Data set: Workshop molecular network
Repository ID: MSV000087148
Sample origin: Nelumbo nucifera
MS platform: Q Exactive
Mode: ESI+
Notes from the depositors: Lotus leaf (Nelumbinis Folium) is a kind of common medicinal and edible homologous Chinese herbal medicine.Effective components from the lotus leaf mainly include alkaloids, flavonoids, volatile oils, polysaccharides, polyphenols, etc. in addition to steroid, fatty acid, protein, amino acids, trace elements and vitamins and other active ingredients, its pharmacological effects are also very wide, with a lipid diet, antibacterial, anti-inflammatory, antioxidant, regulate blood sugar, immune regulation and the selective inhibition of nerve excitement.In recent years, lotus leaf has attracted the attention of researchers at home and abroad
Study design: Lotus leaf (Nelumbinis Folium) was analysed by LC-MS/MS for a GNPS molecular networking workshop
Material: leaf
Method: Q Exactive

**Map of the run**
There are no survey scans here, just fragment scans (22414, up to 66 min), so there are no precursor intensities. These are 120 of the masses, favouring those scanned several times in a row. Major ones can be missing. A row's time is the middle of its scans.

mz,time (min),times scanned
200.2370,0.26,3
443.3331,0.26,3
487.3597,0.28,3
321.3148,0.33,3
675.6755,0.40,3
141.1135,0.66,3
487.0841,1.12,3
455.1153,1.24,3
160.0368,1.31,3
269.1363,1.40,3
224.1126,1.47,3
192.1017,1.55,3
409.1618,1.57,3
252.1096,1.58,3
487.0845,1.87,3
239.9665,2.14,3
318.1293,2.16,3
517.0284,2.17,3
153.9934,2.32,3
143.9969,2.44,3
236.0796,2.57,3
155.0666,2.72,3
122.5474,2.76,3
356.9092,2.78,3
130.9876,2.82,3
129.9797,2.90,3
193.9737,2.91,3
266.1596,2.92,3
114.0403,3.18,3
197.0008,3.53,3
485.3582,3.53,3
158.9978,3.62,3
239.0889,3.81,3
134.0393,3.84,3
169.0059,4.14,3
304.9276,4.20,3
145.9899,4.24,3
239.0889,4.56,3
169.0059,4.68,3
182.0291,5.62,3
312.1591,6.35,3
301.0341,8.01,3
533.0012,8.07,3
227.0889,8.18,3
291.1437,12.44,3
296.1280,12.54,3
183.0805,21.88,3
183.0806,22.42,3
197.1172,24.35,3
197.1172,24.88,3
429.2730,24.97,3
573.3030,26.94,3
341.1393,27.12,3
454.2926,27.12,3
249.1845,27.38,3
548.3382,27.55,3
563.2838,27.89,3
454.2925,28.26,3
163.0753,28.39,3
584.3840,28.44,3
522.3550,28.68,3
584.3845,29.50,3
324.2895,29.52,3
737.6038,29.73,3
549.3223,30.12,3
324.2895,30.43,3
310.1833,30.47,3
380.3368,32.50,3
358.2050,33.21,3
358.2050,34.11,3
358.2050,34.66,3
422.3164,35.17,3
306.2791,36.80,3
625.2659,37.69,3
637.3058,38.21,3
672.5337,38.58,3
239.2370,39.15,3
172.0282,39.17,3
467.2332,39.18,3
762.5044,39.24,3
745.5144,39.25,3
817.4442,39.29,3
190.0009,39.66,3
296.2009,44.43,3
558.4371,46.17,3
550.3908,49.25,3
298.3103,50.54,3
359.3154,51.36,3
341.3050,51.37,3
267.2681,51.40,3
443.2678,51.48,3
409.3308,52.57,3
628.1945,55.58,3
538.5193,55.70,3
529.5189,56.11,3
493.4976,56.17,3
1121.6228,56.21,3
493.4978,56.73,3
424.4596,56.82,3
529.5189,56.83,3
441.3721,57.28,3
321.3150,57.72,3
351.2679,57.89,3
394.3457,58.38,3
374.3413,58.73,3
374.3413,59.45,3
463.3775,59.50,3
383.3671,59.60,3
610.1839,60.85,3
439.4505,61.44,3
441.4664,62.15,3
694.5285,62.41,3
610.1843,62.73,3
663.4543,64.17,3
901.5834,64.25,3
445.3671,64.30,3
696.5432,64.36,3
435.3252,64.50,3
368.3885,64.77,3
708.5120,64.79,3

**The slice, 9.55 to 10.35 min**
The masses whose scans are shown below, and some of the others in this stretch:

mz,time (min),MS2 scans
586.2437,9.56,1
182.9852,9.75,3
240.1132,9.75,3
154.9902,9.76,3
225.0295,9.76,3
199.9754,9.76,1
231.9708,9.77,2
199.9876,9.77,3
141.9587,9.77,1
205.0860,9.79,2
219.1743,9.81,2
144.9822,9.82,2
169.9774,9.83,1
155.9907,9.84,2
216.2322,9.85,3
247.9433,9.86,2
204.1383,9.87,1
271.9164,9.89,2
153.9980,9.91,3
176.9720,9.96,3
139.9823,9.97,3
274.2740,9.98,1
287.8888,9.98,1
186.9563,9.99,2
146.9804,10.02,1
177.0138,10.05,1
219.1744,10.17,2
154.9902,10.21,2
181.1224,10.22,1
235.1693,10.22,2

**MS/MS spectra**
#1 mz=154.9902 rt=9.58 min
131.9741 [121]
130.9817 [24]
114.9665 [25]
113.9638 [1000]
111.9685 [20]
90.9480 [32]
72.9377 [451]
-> Likely inorganic or metal-containing ion. (p = 0.80)

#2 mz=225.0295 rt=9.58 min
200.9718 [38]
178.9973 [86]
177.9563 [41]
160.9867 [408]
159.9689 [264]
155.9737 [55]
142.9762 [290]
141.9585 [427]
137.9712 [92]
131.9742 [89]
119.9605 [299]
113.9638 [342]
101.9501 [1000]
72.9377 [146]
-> Likely inorganic or metal-containing ion. (p = 0.80)

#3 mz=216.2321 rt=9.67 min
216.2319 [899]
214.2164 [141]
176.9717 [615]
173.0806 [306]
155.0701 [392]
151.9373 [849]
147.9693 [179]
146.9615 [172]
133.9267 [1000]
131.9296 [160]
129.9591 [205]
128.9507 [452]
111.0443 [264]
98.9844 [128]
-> Tentative composition C13H30NO+. This spectrum alone may not be enough to confirm it. Some main peaks are unassigned, so the spectrum may be mixed.

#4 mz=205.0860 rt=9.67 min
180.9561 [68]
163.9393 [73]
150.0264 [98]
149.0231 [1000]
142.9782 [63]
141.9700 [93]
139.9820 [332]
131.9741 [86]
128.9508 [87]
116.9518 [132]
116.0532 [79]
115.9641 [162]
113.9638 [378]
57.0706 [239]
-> Tentative composition C12H13O3+. (p = 0.87).
Annotated peaks:
  57.0706 = C4H9+
  149.0231 = C8H5O3+ (loss of C4H8)
Chance of each structure:
  Monobutyl phthalate, CCCCOC(=O)c1ccccc1C(=O)O as [M+H-H2O]+ (0.21)
  c1ccc2c(c1)C1OC1COCC1OC21 as [M+H]+ (0.04)
  none of these (0.75)

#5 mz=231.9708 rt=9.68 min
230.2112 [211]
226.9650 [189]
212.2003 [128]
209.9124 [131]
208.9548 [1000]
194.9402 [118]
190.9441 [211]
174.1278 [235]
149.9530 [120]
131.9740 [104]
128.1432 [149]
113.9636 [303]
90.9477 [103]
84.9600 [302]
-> Reads as iron adduct ion (FeC4H8N4O2S+). (p = 0.88)

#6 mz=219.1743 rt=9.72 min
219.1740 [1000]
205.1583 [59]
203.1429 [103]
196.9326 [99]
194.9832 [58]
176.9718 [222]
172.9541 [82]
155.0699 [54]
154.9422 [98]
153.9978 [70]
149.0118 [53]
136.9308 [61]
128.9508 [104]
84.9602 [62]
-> Unknown.

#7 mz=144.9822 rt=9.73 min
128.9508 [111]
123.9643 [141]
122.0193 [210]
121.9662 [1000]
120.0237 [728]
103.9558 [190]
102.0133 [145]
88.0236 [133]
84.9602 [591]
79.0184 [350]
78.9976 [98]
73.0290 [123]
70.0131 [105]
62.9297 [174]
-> Precursor loses C2H4O2 to 84.9602.

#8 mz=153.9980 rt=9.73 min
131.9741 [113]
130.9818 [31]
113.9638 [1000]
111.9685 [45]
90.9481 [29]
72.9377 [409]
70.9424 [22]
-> Likely inorganic or metal-containing ion. (p = 0.80)

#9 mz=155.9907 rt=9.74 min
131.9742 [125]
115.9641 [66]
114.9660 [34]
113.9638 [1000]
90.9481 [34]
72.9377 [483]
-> Likely inorganic or metal-containing ion. (p = 0.80)

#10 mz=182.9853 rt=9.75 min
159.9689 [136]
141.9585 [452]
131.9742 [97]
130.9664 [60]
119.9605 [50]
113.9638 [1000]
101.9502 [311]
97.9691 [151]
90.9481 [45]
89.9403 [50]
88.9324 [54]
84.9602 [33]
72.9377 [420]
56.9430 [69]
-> Likely inorganic or metal-containing ion. (p = 0.80)

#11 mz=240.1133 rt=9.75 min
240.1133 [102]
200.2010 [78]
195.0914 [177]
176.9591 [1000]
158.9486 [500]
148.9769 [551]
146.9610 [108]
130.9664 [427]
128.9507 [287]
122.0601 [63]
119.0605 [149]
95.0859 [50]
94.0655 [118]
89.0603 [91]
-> Precursor loses CH3NO to 195.0914. By mass alone: 122.0601 C7H8NO+, 119.0605 C7H7N2+, 94.0655 C6H8N+, 89.0603 C4H9O2+.

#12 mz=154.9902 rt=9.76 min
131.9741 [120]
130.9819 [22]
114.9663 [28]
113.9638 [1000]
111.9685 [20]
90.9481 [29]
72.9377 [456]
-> Likely inorganic or metal-containing ion. (p = 0.80)

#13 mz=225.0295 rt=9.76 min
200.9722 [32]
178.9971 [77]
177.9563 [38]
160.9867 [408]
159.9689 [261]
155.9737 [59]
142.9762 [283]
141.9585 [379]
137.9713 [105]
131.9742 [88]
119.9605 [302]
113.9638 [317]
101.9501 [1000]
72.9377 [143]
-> Likely inorganic or metal-containing ion. (p = 0.80)

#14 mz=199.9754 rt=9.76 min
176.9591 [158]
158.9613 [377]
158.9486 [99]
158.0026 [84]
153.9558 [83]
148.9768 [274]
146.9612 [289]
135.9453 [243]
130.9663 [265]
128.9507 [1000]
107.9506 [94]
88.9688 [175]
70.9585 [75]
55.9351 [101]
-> Likely inorganic or metal-containing ion. (p = 0.80)

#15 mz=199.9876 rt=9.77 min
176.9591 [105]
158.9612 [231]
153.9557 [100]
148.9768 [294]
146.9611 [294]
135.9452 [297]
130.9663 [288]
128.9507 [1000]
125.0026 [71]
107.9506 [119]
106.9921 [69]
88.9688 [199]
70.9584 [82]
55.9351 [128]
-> Likely inorganic or metal-containing ion. (p = 0.80)

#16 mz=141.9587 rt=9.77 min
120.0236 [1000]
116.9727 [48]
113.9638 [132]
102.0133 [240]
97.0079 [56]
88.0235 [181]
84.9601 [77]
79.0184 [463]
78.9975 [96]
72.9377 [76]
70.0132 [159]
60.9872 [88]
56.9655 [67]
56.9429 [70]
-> Likely inorganic or metal-containing ion. This scan alone may not settle the call. (p = 0.78)

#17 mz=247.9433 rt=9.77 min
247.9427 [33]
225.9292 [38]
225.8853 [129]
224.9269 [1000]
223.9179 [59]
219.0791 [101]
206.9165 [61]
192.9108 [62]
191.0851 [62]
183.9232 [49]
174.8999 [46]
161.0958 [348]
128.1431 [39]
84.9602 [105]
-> Likely inorganic or metal-containing ion. (p = 0.80)

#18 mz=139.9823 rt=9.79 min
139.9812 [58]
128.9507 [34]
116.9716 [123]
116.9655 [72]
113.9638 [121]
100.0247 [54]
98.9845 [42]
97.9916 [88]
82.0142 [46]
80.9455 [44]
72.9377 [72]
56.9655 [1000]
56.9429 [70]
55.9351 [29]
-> Likely inorganic or metal-containing ion. (p = 0.80)

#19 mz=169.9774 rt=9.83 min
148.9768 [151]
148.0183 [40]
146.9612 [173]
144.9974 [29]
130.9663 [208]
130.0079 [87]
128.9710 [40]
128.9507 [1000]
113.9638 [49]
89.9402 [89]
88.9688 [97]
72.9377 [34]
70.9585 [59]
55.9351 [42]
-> Likely inorganic or metal-containing ion. (p = 0.80)

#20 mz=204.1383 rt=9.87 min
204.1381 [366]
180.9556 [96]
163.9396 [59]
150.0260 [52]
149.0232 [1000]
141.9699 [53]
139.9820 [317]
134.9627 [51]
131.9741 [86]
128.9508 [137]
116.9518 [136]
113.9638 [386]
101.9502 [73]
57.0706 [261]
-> Tentative composition C13H18NO+. This spectrum alone may not be enough to confirm it. Some main peaks are unassigned, so the spectrum may be mixed.

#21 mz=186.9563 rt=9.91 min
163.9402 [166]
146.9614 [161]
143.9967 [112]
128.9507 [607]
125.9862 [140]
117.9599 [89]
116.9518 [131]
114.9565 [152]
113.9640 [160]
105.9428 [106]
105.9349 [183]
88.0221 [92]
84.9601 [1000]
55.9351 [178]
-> Likely inorganic or metal-containing ion. (p = 0.80)

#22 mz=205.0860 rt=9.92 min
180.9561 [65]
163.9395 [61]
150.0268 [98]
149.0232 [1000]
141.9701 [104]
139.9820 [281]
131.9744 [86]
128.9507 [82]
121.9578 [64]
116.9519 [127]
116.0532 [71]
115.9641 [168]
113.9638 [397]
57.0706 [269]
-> Tentative composition C12H13O3+. (p = 0.87).
Annotated peaks:
  57.0706 = C4H9+
  149.0232 = C8H5O3+ (loss of C4H8)

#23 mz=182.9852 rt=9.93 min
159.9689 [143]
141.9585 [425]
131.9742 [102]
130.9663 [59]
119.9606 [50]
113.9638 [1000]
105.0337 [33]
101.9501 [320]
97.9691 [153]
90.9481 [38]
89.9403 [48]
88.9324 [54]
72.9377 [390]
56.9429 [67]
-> Likely inorganic or metal-containing ion. (p = 0.80)

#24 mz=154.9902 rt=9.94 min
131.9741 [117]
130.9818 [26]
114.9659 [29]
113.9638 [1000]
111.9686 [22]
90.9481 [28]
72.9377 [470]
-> Likely inorganic or metal-containing ion. (p = 0.80)

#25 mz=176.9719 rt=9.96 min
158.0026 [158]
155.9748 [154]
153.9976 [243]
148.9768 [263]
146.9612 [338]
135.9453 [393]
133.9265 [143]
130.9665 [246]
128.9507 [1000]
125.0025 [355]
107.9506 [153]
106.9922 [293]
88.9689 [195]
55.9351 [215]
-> Likely inorganic or metal-containing ion. (p = 0.65)

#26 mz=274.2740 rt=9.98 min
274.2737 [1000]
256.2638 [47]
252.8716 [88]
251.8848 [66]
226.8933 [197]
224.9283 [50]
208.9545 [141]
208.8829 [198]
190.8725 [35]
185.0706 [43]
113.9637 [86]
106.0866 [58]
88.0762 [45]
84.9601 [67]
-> The ion is C16H36NO2+.

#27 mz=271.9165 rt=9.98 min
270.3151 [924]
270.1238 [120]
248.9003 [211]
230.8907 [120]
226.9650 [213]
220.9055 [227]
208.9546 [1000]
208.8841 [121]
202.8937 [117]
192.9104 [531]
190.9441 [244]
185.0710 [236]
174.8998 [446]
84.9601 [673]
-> Likely inorganic or metal-containing ion. (p = 0.80)

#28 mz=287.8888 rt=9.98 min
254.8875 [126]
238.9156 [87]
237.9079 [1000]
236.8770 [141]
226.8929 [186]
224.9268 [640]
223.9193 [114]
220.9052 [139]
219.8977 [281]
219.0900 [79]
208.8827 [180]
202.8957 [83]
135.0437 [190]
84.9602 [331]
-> Likely inorganic or metal-containing ion. (p = 0.80)

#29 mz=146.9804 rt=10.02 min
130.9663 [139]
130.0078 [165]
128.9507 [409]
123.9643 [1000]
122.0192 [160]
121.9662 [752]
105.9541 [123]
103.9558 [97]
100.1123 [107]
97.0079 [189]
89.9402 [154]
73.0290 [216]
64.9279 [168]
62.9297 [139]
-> Not annotated.

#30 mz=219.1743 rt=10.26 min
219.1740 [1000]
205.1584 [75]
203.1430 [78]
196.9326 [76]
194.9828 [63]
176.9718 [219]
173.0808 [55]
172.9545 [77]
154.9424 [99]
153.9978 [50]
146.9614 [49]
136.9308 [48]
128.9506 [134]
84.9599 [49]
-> Tentative composition C15H23O+.

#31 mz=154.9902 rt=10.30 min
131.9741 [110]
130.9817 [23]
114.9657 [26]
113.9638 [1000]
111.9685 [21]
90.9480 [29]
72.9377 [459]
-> Likely inorganic or metal-containing ion. (p = 0.80)

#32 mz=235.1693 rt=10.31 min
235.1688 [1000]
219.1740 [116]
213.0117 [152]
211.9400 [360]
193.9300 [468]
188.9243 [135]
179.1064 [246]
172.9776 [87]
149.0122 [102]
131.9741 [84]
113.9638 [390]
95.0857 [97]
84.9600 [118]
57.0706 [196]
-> Likely formula C15H22O2 ([M+H]+, ion C15H23O2+).

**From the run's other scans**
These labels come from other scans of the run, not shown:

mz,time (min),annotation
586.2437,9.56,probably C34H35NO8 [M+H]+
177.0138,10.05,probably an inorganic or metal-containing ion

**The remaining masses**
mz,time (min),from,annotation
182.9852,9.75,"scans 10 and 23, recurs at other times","probably an inorganic or metal-containing ion (perhaps background, or a peak's tail)"
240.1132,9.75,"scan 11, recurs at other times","unassigned (perhaps background, or a peak's tail)"
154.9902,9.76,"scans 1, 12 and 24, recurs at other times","probably an inorganic or metal-containing ion (perhaps background, or a peak's tail)"
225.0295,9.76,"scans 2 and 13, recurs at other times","probably an inorganic or metal-containing ion (perhaps background, or a peak's tail)"
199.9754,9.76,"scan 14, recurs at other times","probably an inorganic or metal-containing ion (perhaps background, or a peak's tail)"
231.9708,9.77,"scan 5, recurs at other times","probably an iron adduct ion (perhaps background, or a peak's tail)"
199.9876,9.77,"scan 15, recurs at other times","probably an inorganic or metal-containing ion (perhaps background, or a peak's tail)"
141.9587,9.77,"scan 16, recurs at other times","probably an inorganic or metal-containing ion (perhaps background, or a peak's tail)"
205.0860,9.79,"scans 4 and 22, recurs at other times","tentatively C12H13O3+ (perhaps background, or a peak's tail)"
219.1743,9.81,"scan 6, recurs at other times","unassigned (perhaps background, or a peak's tail)"
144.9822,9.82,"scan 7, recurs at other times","unassigned (perhaps background, or a peak's tail)"
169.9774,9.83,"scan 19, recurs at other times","probably an inorganic or metal-containing ion (perhaps background, or a peak's tail)"
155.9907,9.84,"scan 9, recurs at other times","probably an inorganic or metal-containing ion (perhaps background, or a peak's tail)"
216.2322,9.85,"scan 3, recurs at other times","tentatively C13H30NO+ (the spectrum may be mixed) (perhaps background, or a peak's tail)"
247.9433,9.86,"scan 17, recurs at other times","probably an inorganic or metal-containing ion (perhaps background, or a peak's tail)"
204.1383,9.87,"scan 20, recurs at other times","tentatively C13H18NO+ (the spectrum may be mixed) (perhaps background, or a peak's tail)"
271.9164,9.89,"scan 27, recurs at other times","probably an inorganic or metal-containing ion (perhaps background, or a peak's tail)"
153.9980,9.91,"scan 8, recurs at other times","probably an inorganic or metal-containing ion (perhaps background, or a peak's tail)"
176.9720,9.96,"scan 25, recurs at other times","probably an inorganic or metal-containing ion (perhaps background, or a peak's tail)"
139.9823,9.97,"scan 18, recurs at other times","probably an inorganic or metal-containing ion (perhaps background, or a peak's tail)"
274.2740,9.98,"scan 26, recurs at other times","probably C16H36NO2+ (perhaps background, or a peak's tail)"
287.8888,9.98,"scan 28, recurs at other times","probably an inorganic or metal-containing ion (perhaps background, or a peak's tail)"
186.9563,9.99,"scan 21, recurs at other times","probably an inorganic or metal-containing ion (perhaps background, or a peak's tail)"
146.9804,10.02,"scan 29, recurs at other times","unassigned (perhaps background, or a peak's tail)"
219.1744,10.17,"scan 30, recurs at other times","tentatively C15H23O+ (perhaps background, or a peak's tail)"
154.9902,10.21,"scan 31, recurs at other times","probably an inorganic or metal-containing ion (perhaps background, or a peak's tail)"
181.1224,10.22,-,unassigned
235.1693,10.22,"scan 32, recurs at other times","probably C15H22O2 [M+H]+ (perhaps background, or a peak's tail)"